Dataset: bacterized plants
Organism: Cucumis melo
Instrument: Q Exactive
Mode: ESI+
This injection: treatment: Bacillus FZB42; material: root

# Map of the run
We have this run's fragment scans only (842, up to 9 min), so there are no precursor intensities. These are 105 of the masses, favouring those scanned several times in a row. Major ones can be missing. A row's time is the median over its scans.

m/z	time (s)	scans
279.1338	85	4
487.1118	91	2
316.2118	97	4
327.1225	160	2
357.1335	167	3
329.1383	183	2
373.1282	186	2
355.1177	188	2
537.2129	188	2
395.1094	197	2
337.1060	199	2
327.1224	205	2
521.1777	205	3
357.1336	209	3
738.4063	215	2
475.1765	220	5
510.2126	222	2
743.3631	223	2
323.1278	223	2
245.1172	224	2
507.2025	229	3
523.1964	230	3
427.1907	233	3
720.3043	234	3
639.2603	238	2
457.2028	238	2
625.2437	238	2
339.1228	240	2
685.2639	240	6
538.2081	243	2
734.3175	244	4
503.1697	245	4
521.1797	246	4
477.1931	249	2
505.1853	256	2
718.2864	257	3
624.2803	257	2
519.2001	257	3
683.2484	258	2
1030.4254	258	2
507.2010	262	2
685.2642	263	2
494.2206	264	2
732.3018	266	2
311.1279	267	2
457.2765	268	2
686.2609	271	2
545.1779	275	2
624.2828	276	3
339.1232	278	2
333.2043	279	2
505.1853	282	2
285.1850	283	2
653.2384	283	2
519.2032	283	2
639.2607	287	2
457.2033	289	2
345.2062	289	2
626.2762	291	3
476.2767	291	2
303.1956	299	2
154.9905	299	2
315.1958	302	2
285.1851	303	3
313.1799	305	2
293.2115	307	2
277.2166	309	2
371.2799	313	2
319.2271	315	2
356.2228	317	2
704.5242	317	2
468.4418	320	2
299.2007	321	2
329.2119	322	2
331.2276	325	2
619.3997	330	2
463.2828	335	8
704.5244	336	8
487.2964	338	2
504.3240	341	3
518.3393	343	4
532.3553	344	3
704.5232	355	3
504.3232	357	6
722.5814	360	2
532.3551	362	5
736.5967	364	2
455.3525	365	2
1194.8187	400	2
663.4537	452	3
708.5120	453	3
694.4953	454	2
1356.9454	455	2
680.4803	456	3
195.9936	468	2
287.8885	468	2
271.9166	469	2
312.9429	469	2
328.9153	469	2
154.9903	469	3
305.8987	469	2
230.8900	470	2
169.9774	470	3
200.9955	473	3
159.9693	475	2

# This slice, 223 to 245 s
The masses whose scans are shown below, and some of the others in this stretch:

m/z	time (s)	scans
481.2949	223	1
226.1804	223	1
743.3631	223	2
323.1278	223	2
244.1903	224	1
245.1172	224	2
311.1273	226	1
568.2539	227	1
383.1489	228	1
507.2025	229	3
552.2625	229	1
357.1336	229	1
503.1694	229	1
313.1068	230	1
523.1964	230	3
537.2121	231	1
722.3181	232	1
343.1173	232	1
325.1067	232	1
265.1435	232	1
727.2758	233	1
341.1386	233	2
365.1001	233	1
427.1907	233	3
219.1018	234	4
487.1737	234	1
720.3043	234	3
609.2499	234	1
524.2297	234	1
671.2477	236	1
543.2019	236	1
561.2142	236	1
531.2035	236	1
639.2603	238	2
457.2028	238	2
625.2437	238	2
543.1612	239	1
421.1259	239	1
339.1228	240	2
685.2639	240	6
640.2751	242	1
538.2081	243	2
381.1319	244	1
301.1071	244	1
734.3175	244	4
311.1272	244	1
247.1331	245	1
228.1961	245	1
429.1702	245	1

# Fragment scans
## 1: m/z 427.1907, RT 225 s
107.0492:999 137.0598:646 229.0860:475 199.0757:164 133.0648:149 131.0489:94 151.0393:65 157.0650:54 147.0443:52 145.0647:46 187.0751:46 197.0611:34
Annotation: Tentative composition C28H27O4+. Estimated probability 0.62.
Peaks:
- m/z 107.0492 C7H7O+
- m/z 131.0489 C9H7O+
- m/z 133.0648 C9H9O+
- m/z 137.0598 C8H9O2+
- m/z 145.0647 C10H9O+
- m/z 147.0443 C9H7O2+
- m/z 151.0393 C8H7O3+
- m/z 157.0650 C11H9O+
- m/z 187.0751 C12H11O2+
- m/z 199.0757 C13H11O2+
- m/z 229.0860 C14H13O3+

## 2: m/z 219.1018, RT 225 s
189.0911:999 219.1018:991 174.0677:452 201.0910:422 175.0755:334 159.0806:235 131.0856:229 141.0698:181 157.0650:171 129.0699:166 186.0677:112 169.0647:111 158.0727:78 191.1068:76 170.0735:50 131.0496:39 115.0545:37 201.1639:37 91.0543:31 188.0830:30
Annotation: Composition C13H15O3+; not identified further. Estimated probability 1.00.
Peaks:
- m/z 129.0699 C10H9+
- m/z 131.0856 C10H11+
- m/z 141.0698 C11H9+
- m/z 157.0650 C11H9O+
- m/z 159.0806 C11H11O+
- m/z 169.0647 C12H9O+
- m/z 174.0677 C11H10O2+•
- m/z 175.0755 C11H11O2+
- m/z 186.0677 C12H10O2+•
- m/z 189.0911 C12H13O2+
- m/z 191.1068 C12H15O2+
- m/z 201.0910 C13H13O2+
- m/z 219.1018 C13H15O3+ precursor

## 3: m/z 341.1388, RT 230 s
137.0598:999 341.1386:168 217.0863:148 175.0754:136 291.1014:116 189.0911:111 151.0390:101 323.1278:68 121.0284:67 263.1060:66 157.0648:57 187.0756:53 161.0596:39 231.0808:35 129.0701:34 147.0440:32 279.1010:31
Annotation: Composition C20H21O5+; not identified further. Estimated probability 1.00.
Peaks:
- m/z 121.0284 C7H5O2+
- m/z 137.0598 C8H9O2+
- m/z 151.0390 C8H7O3+
- m/z 157.0648 C11H9O+
- m/z 175.0754 C11H11O2+
- m/z 187.0756 C12H11O2+
- m/z 189.0911 C12H13O2+
- m/z 217.0863 C13H13O3+
- m/z 263.1060 C18H15O2+
- m/z 291.1014 C19H15O3+
- m/z 323.1278 C20H19O4+
- m/z 341.1386 C20H21O5+ precursor

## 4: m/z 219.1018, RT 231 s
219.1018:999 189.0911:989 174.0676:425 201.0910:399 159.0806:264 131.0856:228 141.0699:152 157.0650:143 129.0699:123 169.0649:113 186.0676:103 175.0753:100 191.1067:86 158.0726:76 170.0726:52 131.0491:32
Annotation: Composition C13H15O3+; not identified further. Estimated probability 1.00.
Peaks:
- m/z 129.0699 C10H9+
- m/z 131.0856 C10H11+
- m/z 141.0699 C11H9+
- m/z 157.0650 C11H9O+
- m/z 159.0806 C11H11O+
- m/z 169.0649 C12H9O+
- m/z 174.0676 C11H10O2+•
- m/z 175.0753 C11H11O2+
- m/z 186.0676 C12H10O2+•
- m/z 189.0911 C12H13O2+
- m/z 191.1067 C12H15O2+
- m/z 201.0910 C13H13O2+
- m/z 219.1018 C13H15O3+ precursor

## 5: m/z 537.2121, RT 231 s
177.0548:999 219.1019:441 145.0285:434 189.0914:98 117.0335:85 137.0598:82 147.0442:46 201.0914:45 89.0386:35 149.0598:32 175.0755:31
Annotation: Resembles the [M+H]+ spectrum of 4-(acetyloxy)-2,3-bis[(4-hydroxy-3-methoxyphenyl)methyl]butyl (2E)-3-(4-hydroxy-3-methoxyphenyl)prop-2-enoate (COc1cc(C=CC(=O)OCC(Cc2ccc(O)c(OC)c2)C(COC(C)=O)Cc2ccc(O)c(OC)c2)ccc1O, m/z 581.2381); the precursor differs by -C2H4O. Ion C30H33O9+, neutral C30H32O9. Treat the relationship as a lead only.
Peaks:
- m/z 89.0386 C7H5+
- m/z 117.0335 C8H5O+
- m/z 137.0598 C8H9O2+
- m/z 145.0285 C9H5O2+
- m/z 149.0598 C9H9O2+
- m/z 175.0755 C11H11O2+
- m/z 177.0548 C10H9O3+
- m/z 189.0914 C12H13O2+

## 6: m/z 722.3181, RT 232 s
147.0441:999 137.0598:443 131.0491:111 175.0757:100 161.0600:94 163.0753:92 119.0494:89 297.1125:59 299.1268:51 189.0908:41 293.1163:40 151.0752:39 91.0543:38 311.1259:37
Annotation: Tentative composition C39H48NO12+. Estimated probability 0.57.
Peaks:
- m/z 119.0494 C8H7O+
- m/z 131.0491 C9H7O+
- m/z 137.0598 C8H9O2+
- m/z 147.0441 C9H7O2+
- m/z 161.0600 C10H9O2+
- m/z 163.0753 C10H11O2+
- m/z 175.0757 C11H11O2+
- m/z 189.0908 C12H13O2+
- m/z 293.1163 C19H17O3+
- m/z 297.1125 C18H17O4+
- m/z 299.1268 C18H19O4+

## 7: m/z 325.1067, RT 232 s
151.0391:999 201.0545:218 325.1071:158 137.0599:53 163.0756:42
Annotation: Likely formula C19H16O5 ([M+H]+, ion C19H17O5+). Estimated probability 0.85.
Peaks:
- m/z 137.0599 C8H9O2+
- m/z 151.0391 C8H7O3+
- m/z 163.0756 C10H11O2+
- m/z 201.0545 C12H9O3+
- m/z 325.1071 C19H17O5+ precursor

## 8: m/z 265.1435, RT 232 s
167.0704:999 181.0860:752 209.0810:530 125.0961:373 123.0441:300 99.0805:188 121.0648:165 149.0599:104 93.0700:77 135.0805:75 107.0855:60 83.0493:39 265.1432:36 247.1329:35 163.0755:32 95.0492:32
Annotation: Composition C15H21O4+; not identified further. Estimated probability 1.00.
Peaks:
- m/z 93.0700 C7H9+
- m/z 99.0805 C6H11O+
- m/z 107.0855 C8H11+
- m/z 121.0648 C8H9O+
- m/z 123.0441 C7H7O2+
- m/z 125.0961 C8H13O+
- m/z 135.0805 C9H11O+
- m/z 149.0599 C9H9O2+
- m/z 167.0704 C9H11O3+
- m/z 181.0860 C10H13O3+
- m/z 209.0810 C11H13O4+
- m/z 265.1432 C15H21O4+ precursor

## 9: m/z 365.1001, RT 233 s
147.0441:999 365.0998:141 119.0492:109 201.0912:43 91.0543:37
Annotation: Tentative composition C19H18NaO6+. Estimated probability 0.71.
Peaks:
- m/z 119.0492 C8H7O+
- m/z 147.0441 C9H7O2+
- m/z 201.0912 C13H13O2+
- m/z 365.0998 C19H18NaO6+ precursor

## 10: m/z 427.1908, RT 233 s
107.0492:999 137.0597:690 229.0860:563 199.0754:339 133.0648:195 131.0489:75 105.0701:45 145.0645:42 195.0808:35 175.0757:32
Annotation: Tentative composition C28H27O4+. Estimated probability 0.62.
Peaks:
- m/z 105.0701 C8H9+
- m/z 107.0492 C7H7O+
- m/z 131.0489 C9H7O+
- m/z 133.0648 C9H9O+
- m/z 137.0597 C8H9O2+
- m/z 145.0645 C10H9O+
- m/z 199.0754 C13H11O2+
- m/z 229.0860 C14H13O3+

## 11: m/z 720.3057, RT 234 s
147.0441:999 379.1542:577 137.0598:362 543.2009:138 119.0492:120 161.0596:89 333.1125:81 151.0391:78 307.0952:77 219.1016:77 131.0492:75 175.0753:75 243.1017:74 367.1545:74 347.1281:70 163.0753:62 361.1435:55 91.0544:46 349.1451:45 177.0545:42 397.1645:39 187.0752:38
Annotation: Likely formula C39H42O12 ([M+NH4]+, ion C39H46NO12+). Estimated probability 0.99.
Peaks:
- m/z 91.0544 C7H7+
- m/z 119.0492 C8H7O+
- m/z 131.0492 C9H7O+
- m/z 137.0598 C8H9O2+
- m/z 147.0441 C9H7O2+
- m/z 151.0391 C8H7O3+
- m/z 161.0596 C10H9O2+
- m/z 163.0753 C10H11O2+
- m/z 175.0753 C11H11O2+
- m/z 177.0545 C10H9O3+
- m/z 219.1016 C13H15O3+
- m/z 243.1017 C15H15O3+
- m/z 333.1125 C21H17O4+
- m/z 347.1281 C22H19O4+
- m/z 349.1451 C22H21O4+
- m/z 361.1435 C23H21O4+
- m/z 367.1545 C22H23O5+
- m/z 379.1542 C23H23O5+
- m/z 543.2009 C32H31O8+

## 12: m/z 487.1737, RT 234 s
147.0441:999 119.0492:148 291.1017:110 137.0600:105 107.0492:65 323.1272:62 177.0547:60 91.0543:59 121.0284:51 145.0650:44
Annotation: Tentative composition C29H27O7+. This scan alone may not settle the call. Estimated probability 0.71.
Peaks:
- m/z 91.0543 C7H7+
- m/z 107.0492 C7H7O+
- m/z 119.0492 C8H7O+
- m/z 121.0284 C7H5O2+
- m/z 137.0600 C8H9O2+
- m/z 145.0650 C10H9O+
- m/z 147.0441 C9H7O2+
- m/z 177.0547 C10H9O3+
- m/z 291.1017 C19H15O3+
- m/z 323.1272 C20H19O4+

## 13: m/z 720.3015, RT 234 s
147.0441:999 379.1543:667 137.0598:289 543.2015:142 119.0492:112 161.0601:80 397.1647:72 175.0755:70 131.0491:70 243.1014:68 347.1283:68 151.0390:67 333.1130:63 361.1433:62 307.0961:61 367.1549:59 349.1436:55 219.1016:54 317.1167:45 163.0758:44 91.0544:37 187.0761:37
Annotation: Likely formula C39H42O12 ([M+NH4]+, ion C39H46NO12+). Estimated probability 0.99.
Peaks:
- m/z 119.0492 C8H7O+
- m/z 131.0491 C9H7O+
- m/z 137.0598 C8H9O2+
- m/z 147.0441 C9H7O2+
- m/z 151.0390 C8H7O3+
- m/z 161.0601 C10H9O2+
- m/z 163.0758 C10H11O2+
- m/z 175.0755 C11H11O2+
- m/z 219.1016 C13H15O3+
- m/z 243.1014 C15H15O3+
- m/z 307.0961 C19H15O4+
- m/z 317.1167 C21H17O3+
- m/z 333.1130 C21H17O4+
- m/z 347.1283 C22H19O4+
- m/z 349.1436 C22H21O4+
- m/z 361.1433 C23H21O4+
- m/z 367.1549 C22H23O5+
- m/z 379.1543 C23H23O5+
- m/z 397.1647 C23H25O6+
- m/z 543.2015 C32H31O8+

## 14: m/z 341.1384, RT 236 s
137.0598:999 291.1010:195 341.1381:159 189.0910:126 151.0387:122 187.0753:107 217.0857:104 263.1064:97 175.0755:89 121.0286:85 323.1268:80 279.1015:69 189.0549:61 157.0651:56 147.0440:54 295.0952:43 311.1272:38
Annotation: Composition C20H21O5+; not identified further. May be an in-source fragment. Estimated probability 1.00.
Peaks:
- m/z 121.0286 C7H5O2+
- m/z 137.0598 C8H9O2+
- m/z 147.0440 C9H7O2+
- m/z 151.0387 C8H7O3+
- m/z 157.0651 C11H9O+
- m/z 175.0755 C11H11O2+
- m/z 187.0753 C12H11O2+
- m/z 189.0549 C11H9O3+
- m/z 189.0910 C12H13O2+
- m/z 217.0857 C13H13O3+
- m/z 263.1064 C18H15O2+
- m/z 279.1015 C18H15O3+
- m/z 291.1010 C19H15O3+
- m/z 323.1268 C20H19O4+
- m/z 341.1381 C20H21O5+ precursor

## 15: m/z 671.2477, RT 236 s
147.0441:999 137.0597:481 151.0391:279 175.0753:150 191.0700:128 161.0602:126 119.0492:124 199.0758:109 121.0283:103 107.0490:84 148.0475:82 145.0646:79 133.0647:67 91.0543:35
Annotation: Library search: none. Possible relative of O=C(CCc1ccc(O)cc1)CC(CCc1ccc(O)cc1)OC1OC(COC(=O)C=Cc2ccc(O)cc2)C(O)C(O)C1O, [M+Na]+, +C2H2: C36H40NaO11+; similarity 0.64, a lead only. Formula: undetermined.

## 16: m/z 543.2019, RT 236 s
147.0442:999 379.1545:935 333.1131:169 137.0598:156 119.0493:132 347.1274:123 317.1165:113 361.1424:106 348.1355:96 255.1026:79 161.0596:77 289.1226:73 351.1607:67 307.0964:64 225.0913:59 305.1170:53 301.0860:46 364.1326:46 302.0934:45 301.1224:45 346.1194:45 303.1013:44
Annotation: Tentative composition C32H31O8+. Estimated probability 0.59.
Peaks:
- m/z 119.0493 C8H7O+
- m/z 137.0598 C8H9O2+
- m/z 147.0442 C9H7O2+
- m/z 161.0596 C10H9O2+
- m/z 225.0913 C15H13O2+
- m/z 255.1026 C16H15O3+
- m/z 289.1226 C20H17O2+
- m/z 301.0860 C20H13O3+
- m/z 301.1224 C21H17O2+
- m/z 303.1013 C20H15O3+
- m/z 305.1170 C20H17O3+
- m/z 307.0964 C19H15O4+
- m/z 317.1165 C21H17O3+
- m/z 333.1131 C21H17O4+
- m/z 347.1274 C22H19O4+
- m/z 351.1607 C22H23O4+
- m/z 361.1424 C23H21O4+
- m/z 379.1545 C23H23O5+

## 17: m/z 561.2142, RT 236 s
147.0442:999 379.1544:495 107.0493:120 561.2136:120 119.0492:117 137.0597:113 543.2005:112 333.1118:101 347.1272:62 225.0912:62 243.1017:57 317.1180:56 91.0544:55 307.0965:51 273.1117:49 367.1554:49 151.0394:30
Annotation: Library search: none. Ranked ion formulas (unconfirmed): C32H33O9+ 0.64; C33H29N4O5+ 0.11. If right, neutral C32H32O9, [M+H]+. Under C32H33O9+: assigned product ions: 543.2005 C32H31O8+, 379.1544 C23H23O5+, 367.1554 C22H23O5+, 347.1272 C22H19O4+, 333.1118 C21H17O4+, 317.1180 C21H17O3+, 307.0965 C19H15O4+, 273.1117 C16H17O4+, 243.1017 C15H15O3+, 225.0912 C15H13O2+, 147.0442 C9H7O2+, 137.0597 C8H9O2+, 119.0492 C8H7O+, 107.0493 C7H7O+, 91.0544 C7H7+.

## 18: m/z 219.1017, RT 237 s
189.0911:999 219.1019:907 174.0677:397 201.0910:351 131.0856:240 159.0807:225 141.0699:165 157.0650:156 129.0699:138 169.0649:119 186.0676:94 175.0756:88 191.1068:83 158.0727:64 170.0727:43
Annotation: Composition C13H15O3+; not identified further. Estimated probability 1.00.
Peaks:
- m/z 129.0699 C10H9+
- m/z 131.0856 C10H11+
- m/z 141.0699 C11H9+
- m/z 157.0650 C11H9O+
- m/z 159.0807 C11H11O+
- m/z 169.0649 C12H9O+
- m/z 174.0677 C11H10O2+•
- m/z 175.0756 C11H11O2+
- m/z 189.0911 C12H13O2+
- m/z 191.1068 C12H15O2+
- m/z 201.0910 C13H13O2+
- m/z 219.1019 C13H15O3+ precursor

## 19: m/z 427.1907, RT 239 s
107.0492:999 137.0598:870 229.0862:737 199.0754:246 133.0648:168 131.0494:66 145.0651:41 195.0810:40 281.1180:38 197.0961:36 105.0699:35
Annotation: Tentative composition C28H27O4+. Estimated probability 0.62.
Peaks:
- m/z 107.0492 C7H7O+
- m/z 131.0494 C9H7O+
- m/z 133.0648 C9H9O+
- m/z 137.0598 C8H9O2+
- m/z 145.0651 C10H9O+
- m/z 199.0754 C13H11O2+
- m/z 229.0862 C14H13O3+

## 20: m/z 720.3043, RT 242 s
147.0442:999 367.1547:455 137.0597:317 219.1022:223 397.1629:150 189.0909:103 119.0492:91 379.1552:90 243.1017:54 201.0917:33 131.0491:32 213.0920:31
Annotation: Likely formula C39H42O12 ([M+NH4]+, ion C39H46NO12+). Estimated probability 0.97.
Peaks:
- m/z 119.0492 C8H7O+
- m/z 137.0597 C8H9O2+
- m/z 147.0442 C9H7O2+
- m/z 189.0909 C12H13O2+
- m/z 219.1022 C13H15O3+
- m/z 243.1017 C15H15O3+
- m/z 367.1547 C22H23O5+
- m/z 379.1552 C23H23O5+

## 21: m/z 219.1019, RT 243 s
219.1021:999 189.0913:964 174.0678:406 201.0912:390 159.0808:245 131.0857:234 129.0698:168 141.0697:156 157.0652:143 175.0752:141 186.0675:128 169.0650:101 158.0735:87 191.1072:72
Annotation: Composition C13H15O3+; not identified further. Estimated probability 1.00.
Peaks:
- m/z 129.0698 C10H9+
- m/z 131.0857 C10H11+
- m/z 141.0697 C11H9+
- m/z 157.0652 C11H9O+
- m/z 159.0808 C11H11O+
- m/z 169.0650 C12H9O+
- m/z 174.0678 C11H10O2+•
- m/z 175.0752 C11H11O2+
- m/z 186.0675 C12H10O2+•
- m/z 189.0913 C12H13O2+
- m/z 191.1072 C12H15O2+
- m/z 201.0912 C13H13O2+
- m/z 219.1021 C13H15O3+ precursor

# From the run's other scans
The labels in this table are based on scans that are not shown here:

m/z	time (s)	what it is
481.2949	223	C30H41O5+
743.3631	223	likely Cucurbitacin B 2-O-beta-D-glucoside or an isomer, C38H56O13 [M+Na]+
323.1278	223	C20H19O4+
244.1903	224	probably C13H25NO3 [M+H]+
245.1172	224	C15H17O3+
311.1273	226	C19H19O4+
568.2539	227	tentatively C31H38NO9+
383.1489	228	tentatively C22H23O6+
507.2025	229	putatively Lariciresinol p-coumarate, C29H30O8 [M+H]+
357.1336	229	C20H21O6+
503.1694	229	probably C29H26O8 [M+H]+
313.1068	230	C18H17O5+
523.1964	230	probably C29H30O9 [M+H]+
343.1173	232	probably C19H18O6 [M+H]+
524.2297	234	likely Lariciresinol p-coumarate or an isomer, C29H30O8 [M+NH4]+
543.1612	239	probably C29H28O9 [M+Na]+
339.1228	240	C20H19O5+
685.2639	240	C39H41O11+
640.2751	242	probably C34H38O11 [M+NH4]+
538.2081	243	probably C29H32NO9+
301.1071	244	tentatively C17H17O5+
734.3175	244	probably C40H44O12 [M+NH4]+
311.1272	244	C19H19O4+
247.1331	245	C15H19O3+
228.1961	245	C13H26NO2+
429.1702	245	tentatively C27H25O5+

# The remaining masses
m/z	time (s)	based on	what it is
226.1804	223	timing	probably [M+H-H2O]+ of the molecule that gives 244.1903 (C13H25NO3)
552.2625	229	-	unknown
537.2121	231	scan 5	probably C30H32O9 [M+H]+
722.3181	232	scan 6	tentatively C39H48NO12+
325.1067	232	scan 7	probably C19H16O5 [M+H]+
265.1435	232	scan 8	C15H21O4+
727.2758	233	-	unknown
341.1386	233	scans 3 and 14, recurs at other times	C20H21O5+ (perhaps background, or a peak's tail)
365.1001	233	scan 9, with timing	probably [M+Na]+ of the molecule that gives 343.1173 (C19H18O6)
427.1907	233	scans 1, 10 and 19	tentatively C28H27O4+
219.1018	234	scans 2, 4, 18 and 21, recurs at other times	C13H15O3+ (perhaps background, or a peak's tail)
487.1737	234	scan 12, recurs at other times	tentatively C29H27O7+ (perhaps background, or a peak's tail)
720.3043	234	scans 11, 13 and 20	probably C39H42O12 [M+NH4]+
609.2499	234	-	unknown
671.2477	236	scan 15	unknown
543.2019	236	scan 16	tentatively C32H31O8+
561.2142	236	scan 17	unknown
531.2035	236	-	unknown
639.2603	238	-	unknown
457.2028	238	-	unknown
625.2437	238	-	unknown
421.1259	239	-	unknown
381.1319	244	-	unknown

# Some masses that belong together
- At 224 s, 2 masses probably come from one molecule, C13H25NO3: 244.1903 [M+H]+ and 226.1804 [M+H-H2O]+.
- At 232 s, 2 masses probably come from one molecule, C19H18O6: 343.1173 [M+H]+ and 365.1001 [M+Na]+.